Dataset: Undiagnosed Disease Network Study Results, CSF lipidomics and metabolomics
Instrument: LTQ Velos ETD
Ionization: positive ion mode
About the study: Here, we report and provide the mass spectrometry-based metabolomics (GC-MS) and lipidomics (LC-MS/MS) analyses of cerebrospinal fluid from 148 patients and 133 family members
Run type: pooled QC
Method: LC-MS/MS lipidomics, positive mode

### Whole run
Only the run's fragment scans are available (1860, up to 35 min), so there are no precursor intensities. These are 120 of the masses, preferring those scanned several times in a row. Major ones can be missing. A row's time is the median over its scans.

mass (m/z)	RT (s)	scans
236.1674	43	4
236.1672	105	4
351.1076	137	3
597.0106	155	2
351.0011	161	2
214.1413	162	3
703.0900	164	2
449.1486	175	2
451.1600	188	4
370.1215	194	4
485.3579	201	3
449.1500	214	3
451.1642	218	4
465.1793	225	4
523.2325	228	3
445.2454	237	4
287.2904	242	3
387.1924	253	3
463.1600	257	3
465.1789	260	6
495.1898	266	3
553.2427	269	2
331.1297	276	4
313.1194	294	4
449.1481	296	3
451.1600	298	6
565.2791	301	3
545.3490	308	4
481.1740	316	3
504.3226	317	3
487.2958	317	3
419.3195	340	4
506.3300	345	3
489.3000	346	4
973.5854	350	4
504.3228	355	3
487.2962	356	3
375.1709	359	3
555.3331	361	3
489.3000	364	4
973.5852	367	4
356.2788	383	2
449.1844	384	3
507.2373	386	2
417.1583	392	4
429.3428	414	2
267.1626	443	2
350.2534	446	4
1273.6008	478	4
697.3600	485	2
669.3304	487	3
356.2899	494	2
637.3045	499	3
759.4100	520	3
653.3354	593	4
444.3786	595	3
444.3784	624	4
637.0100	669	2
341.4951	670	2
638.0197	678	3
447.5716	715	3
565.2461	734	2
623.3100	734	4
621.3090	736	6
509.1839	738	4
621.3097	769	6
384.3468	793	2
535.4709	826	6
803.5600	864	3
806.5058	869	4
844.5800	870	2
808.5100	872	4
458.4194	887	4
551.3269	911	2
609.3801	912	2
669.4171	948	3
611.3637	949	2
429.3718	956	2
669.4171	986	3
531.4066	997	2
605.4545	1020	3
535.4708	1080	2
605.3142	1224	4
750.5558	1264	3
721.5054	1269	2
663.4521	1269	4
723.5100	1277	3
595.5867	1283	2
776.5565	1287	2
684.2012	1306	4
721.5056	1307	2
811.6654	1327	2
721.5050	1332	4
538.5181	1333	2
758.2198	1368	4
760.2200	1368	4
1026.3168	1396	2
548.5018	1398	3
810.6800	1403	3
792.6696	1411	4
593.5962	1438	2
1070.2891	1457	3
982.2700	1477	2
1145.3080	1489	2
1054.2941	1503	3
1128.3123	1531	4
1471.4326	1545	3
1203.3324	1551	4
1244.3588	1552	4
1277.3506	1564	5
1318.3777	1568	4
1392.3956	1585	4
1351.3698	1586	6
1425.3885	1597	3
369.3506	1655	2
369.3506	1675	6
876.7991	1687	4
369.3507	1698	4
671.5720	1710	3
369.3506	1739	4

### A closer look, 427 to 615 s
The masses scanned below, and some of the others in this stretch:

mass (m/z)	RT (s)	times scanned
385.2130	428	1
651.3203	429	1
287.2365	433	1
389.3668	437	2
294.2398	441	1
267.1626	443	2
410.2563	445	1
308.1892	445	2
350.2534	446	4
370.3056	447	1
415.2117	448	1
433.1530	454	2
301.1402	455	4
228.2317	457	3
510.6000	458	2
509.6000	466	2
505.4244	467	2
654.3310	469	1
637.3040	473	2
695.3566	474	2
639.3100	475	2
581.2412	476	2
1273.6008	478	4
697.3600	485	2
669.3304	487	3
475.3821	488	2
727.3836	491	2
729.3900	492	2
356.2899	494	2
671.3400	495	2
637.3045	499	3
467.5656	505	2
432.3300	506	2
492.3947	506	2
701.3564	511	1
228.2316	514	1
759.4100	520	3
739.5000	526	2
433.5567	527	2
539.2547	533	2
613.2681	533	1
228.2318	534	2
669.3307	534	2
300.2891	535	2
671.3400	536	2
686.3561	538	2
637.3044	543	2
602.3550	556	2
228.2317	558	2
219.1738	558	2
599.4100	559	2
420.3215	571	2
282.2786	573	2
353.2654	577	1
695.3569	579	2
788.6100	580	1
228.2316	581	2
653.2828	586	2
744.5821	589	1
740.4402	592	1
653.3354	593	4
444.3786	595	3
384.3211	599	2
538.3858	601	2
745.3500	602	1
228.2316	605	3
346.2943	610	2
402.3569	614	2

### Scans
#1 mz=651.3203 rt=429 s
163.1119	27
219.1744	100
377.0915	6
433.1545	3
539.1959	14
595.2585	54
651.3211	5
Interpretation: Neutral losses: C4H8 to 595.2585. Formula candidates: C30H51O15+ 0.88. The first would be C30H50O15 as [M+H]+. If C30H51O15+: fragments: 595.2585 C26H43O15+, 539.1959 C22H35O15+, 377.0915 C11H21O14+, 219.1744 C15H23O+, 163.1119 C11H15O+.

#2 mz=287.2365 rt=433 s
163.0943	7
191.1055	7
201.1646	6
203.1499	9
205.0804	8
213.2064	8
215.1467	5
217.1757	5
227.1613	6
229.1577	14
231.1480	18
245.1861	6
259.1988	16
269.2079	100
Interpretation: Best ion formula, uncertain: C20H31O+. A better scan would help confirm this. Much of the strong signal is not assigned to this ion.

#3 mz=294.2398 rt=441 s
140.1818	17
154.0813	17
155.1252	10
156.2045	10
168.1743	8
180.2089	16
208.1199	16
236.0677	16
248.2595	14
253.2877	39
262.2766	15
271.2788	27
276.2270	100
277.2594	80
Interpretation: Best ion formula, uncertain: C16H33NNaO2+. This ion alone may not settle the call.

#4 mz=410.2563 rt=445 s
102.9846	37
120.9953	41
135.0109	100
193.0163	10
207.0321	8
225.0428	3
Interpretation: Best ion formula, uncertain: C19H40NO6S+. Estimated probability 0.66.
Ranked candidates for C19H36O6S [M+NH4]+: CCCCCCCCCCCCOC(=O)CCS(=O)(=O)CCC(=O)OC (in silico): 15%; something else: 85%
Peak assignments: 207.0321: C7H11O5S+; 193.0163: C6H9O5S+; 135.0109: C4H7O3S+; 120.9953: C3H5O3S+; 102.9846: C3H3O2S+

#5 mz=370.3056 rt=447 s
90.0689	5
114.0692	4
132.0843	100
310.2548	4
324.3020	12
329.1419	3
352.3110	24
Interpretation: The ion is C20H40N3O3+. A better scan would help confirm this. Much of the strong signal is not assigned to this ion.

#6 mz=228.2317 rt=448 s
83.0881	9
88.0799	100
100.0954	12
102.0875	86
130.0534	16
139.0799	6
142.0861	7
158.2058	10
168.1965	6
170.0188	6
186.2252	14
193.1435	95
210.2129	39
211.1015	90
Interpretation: Best ion formula, uncertain: C14H30NO+. A better scan would help confirm this. Much of the strong signal is not assigned to this ion.

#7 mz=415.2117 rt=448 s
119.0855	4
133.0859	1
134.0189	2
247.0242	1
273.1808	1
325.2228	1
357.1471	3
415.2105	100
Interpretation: By mass alone: 133.0859 C6H13O3+, 119.0855 C9H11+. Possible markers: 133.0859 (polyethylene glycol unit).

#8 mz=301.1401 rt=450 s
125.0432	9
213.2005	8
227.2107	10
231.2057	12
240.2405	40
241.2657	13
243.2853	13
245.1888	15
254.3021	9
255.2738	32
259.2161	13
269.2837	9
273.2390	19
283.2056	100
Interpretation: The ion is C16H22NaO4+. This ion alone may not settle the call.

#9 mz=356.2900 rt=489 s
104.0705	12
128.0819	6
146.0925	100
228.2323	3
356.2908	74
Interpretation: C19H38N3O3+; most likely C19H37N3O3 as [M+H]+. No structure assigned. Estimated probability 0.98.
Ranked candidates for C19H37N3O3 [M+H]+: CCCCCCCCCCCCCC(=O)NC(=N)N(C)CC(=O)OC (in silico): 15%; something else: 85%
Peak assignments: 356.2908: C19H38N3O3+ precursor; 146.0925: C5H12N3O2+; 128.0819: C5H10N3O+; 104.0705: C4H10NO2+

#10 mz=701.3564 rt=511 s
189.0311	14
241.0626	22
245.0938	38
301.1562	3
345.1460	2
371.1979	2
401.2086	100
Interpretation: Best ion formula, uncertain: C35H59O10P2+. Estimated probability 0.75.
Peak assignments: 401.2086: C20H34O6P+; 245.0938: C11H18O4P+; 241.0626: C11H14O4P+; 189.0311: C7H10O4P+

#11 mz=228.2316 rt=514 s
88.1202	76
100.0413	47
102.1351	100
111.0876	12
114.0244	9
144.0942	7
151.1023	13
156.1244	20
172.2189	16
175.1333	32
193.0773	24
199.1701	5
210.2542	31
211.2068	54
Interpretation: Best ion formula, uncertain: C14H30NO+.

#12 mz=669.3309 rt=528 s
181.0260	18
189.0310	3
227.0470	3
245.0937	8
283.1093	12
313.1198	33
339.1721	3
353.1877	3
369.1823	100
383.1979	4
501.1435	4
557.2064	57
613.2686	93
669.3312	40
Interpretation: Neutral losses: C4H8 to 613.2686. Formula candidates: C34H55O9P2+ 0.09.

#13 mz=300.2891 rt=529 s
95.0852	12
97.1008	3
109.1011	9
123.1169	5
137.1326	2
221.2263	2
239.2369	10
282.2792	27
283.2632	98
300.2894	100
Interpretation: [M+H]+ of C18H37NO2; probably Palmitoylethanolamide, CCCCCCCCCCCCCCCC(=O)NCCO or a near isomer. Estimated probability 0.74.
Peak assignments: 300.2894: C18H38NO2+ precursor; 283.2632: C18H35O2+; 282.2792: C18H36NO+; 239.2369: C16H31O+; 123.1169: C9H15+; 109.1011: C8H13+; 95.0852: C7H11+

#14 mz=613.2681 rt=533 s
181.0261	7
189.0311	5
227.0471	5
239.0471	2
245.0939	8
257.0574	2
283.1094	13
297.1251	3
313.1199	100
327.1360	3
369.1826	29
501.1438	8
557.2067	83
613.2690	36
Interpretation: Neutral losses: C4H8 to 557.2067. Formula candidates: C30H47O9P2+ 0.17.

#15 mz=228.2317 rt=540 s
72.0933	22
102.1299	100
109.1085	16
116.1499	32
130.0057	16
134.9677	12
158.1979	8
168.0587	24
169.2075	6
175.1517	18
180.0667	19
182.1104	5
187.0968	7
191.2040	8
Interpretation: The ion is C14H30NO+. A better scan would help confirm this. Much of the strong signal is not assigned to this ion.

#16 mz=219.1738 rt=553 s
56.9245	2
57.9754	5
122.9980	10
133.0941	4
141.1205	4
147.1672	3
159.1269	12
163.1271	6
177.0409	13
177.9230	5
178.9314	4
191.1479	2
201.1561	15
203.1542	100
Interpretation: Best ion formula, uncertain: C15H23O+. A better scan would help confirm this. Much of the strong signal is not assigned to this ion.

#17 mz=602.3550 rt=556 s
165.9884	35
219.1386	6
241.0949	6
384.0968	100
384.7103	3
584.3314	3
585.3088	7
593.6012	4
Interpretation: The ion is C34H49N3NaO5+. A better scan would help confirm this.

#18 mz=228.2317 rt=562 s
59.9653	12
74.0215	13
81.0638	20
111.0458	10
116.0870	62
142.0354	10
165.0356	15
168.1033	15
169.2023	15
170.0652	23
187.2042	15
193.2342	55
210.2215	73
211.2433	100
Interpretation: Best ion formula, uncertain: C14H30NO+.

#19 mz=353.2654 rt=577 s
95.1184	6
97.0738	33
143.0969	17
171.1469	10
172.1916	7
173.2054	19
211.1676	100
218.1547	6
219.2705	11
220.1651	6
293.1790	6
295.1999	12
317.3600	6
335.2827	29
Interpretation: Best ion formula, uncertain: C19H38NaO4+. This ion alone may not settle the call.

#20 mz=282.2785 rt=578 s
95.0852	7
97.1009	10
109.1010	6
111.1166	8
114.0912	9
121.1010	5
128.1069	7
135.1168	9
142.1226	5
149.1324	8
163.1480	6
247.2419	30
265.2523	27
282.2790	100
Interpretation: Tentatively the lipid FA 18:1 amide (C18H35NO, [M+H]+). Estimated probability 0.53.
Peak assignments: 282.2790: C18H36NO+ precursor; 265.2523: C18H33O+; 247.2419: C18H31+; 149.1324: C11H17+; 142.1226: C8H16NO+; 135.1168: C10H15+; 128.1069: C7H14NO+; 121.1010: C9H13+; 114.0912: C6H12NO+; 111.1166: C8H15+; 109.1010: C8H13+; 97.1009: C7H13+; 95.0852: C7H11+

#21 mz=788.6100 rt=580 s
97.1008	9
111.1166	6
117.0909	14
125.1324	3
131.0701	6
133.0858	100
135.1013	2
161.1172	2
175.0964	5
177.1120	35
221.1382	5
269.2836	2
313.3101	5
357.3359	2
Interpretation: [M+NH4]+ of C40H82O13; a weak lead is CCCCCCCCCCCCCCCCOCCOCCOCCOCCOCCOCCOCCOCCOCCOCCOCCOCCO or something close to it. Estimated probability 0.58. Likely class: Organooxygen compounds.
Peak assignments: 313.3101: C20H41O2+; 221.1382: C10H21O5+; 177.1120: C8H17O4+; 175.0964: C8H15O4+; 133.0858: C6H13O3+; 131.0701: C6H11O3+; 117.0909: C6H13O2+; 111.1166: C8H15+; 97.1008: C7H13+

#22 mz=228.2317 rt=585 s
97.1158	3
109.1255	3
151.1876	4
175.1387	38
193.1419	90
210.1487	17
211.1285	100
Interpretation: Best ion formula, uncertain: C14H30NO+. A better scan would help confirm this. Much of the strong signal is not assigned to this ion.

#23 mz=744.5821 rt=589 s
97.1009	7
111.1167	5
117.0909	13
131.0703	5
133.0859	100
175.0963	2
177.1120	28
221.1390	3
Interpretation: [M+NH4]+ of C38H78O12; a weak lead is CCCCCCCCCCCCCCCCOCCOCCOCCOCCOCCOCCOCCOCCOCCOCCOCCO or something close to it. Estimated probability 0.62.
Peak assignments: 177.1120: C8H17O4+; 133.0859: C6H13O3+; 131.0703: C6H11O3+; 117.0909: C6H13O2+; 111.1167: C8H15+; 97.1009: C7H13+

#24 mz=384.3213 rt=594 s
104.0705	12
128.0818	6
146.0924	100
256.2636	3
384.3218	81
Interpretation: C21H42N3O3+; most likely C21H41N3O3 as [M+H]+. No structure assigned. Estimated probability 0.91.
Ranked candidates for C21H41N3O3 [M+H]+: CCCCCCCCCCCCCCCC(=O)NC(=N)N(C)CC(=O)OC (in silico): 15%; something else: 85%
Peak assignments: 384.3218: C21H42N3O3+ precursor; 146.0924: C5H12N3O2+; 128.0818: C5H10N3O+; 104.0705: C4H10NO2+

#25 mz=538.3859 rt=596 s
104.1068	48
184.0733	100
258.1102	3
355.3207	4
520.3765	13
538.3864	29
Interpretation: [M+H]+ of LPC 19:0, C27H56NO7P (rule-based lipid annotation). The spectrum gives chain length, not branching or attachment site.
Peak assignments: 538.3864: C27H57NO7P+ precursor; 520.3765: C27H55NO6P+; 184.0733: C5H15NO4P+; 104.1068: C5H14NO+

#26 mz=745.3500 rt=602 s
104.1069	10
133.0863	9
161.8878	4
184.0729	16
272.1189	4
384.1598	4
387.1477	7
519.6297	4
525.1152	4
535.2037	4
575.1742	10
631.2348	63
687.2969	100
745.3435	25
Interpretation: By mass alone: 133.0863 C6H13O3+, 104.1069 C5H14NO+.

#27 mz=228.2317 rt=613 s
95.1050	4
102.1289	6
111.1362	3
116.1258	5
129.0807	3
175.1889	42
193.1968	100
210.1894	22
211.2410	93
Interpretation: Best ion formula, uncertain: C14H30NO+. A better scan would help confirm this. Much of the strong signal is not assigned to this ion.

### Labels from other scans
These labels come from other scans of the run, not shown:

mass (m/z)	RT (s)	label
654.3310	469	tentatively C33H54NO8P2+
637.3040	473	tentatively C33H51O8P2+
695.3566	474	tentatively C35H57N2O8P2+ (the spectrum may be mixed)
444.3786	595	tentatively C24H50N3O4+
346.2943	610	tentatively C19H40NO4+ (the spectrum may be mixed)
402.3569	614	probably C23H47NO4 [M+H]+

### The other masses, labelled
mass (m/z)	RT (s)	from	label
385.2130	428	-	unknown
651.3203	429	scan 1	unknown
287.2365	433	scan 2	tentatively C20H31O+ (the spectrum may be mixed)
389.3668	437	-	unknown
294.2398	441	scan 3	tentatively C16H33NNaO2+
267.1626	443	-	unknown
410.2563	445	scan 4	tentatively C19H40NO6S+
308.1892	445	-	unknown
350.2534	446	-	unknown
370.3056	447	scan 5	probably C20H40N3O3+ (the spectrum may be mixed)
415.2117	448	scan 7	unknown
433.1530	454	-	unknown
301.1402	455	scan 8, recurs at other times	probably C16H22NaO4+ (perhaps background, or a peak's tail)
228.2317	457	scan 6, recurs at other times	tentatively C14H30NO+ (the spectrum may be mixed) (perhaps background, or a peak's tail)
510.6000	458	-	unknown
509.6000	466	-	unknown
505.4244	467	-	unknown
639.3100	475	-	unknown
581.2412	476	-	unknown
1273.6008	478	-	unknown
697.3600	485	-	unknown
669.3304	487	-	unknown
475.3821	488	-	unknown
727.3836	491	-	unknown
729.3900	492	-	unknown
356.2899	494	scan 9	probably C19H37N3O3 [M+H]+
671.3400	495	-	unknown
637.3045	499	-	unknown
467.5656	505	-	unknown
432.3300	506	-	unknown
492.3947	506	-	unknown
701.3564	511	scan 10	tentatively C35H59O10P2+
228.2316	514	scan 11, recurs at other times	tentatively C14H30NO+ (perhaps background, or a peak's tail)
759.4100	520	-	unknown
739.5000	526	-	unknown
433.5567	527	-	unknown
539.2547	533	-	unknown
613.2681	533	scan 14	unknown
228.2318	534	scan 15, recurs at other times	probably C14H30NO+ (the spectrum may be mixed) (perhaps background, or a peak's tail)
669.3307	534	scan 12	unknown
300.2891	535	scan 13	likely Palmitoylethanolamide or an isomer, C18H37NO2 [M+H]+
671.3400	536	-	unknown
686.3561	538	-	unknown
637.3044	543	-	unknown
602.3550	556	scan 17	probably C34H49N3NaO5+
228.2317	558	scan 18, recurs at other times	tentatively C14H30NO+ (perhaps background, or a peak's tail)
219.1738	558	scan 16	tentatively C15H23O+ (the spectrum may be mixed)
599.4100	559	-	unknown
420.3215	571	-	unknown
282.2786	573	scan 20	tentatively FA 18:1 amide, C18H35NO [M+H]+, usually a lab contaminant
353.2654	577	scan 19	tentatively C19H38NaO4+
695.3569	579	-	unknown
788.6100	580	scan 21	tentatively CCCCCCCCCCCCCCCCOCCOCCOCCOCCOCCOCCOCCOCCOCCOCCOCCOCCO or an isomer, C40H82O13 [M+NH4]+, usually a lab contaminant
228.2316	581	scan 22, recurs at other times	tentatively C14H30NO+ (the spectrum may be mixed) (perhaps background, or a peak's tail)
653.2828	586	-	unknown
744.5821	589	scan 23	tentatively CCCCCCCCCCCCCCCCOCCOCCOCCOCCOCCOCCOCCOCCOCCOCCOCCO or an isomer, C38H78O12 [M+NH4]+, usually a lab contaminant
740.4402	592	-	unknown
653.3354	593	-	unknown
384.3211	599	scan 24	probably C21H41N3O3 [M+H]+
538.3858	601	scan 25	LPC 19:0, C27H56NO7P [M+H]+
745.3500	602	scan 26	unknown
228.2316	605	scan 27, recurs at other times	tentatively C14H30NO+ (the spectrum may be mixed) (perhaps background, or a peak's tail)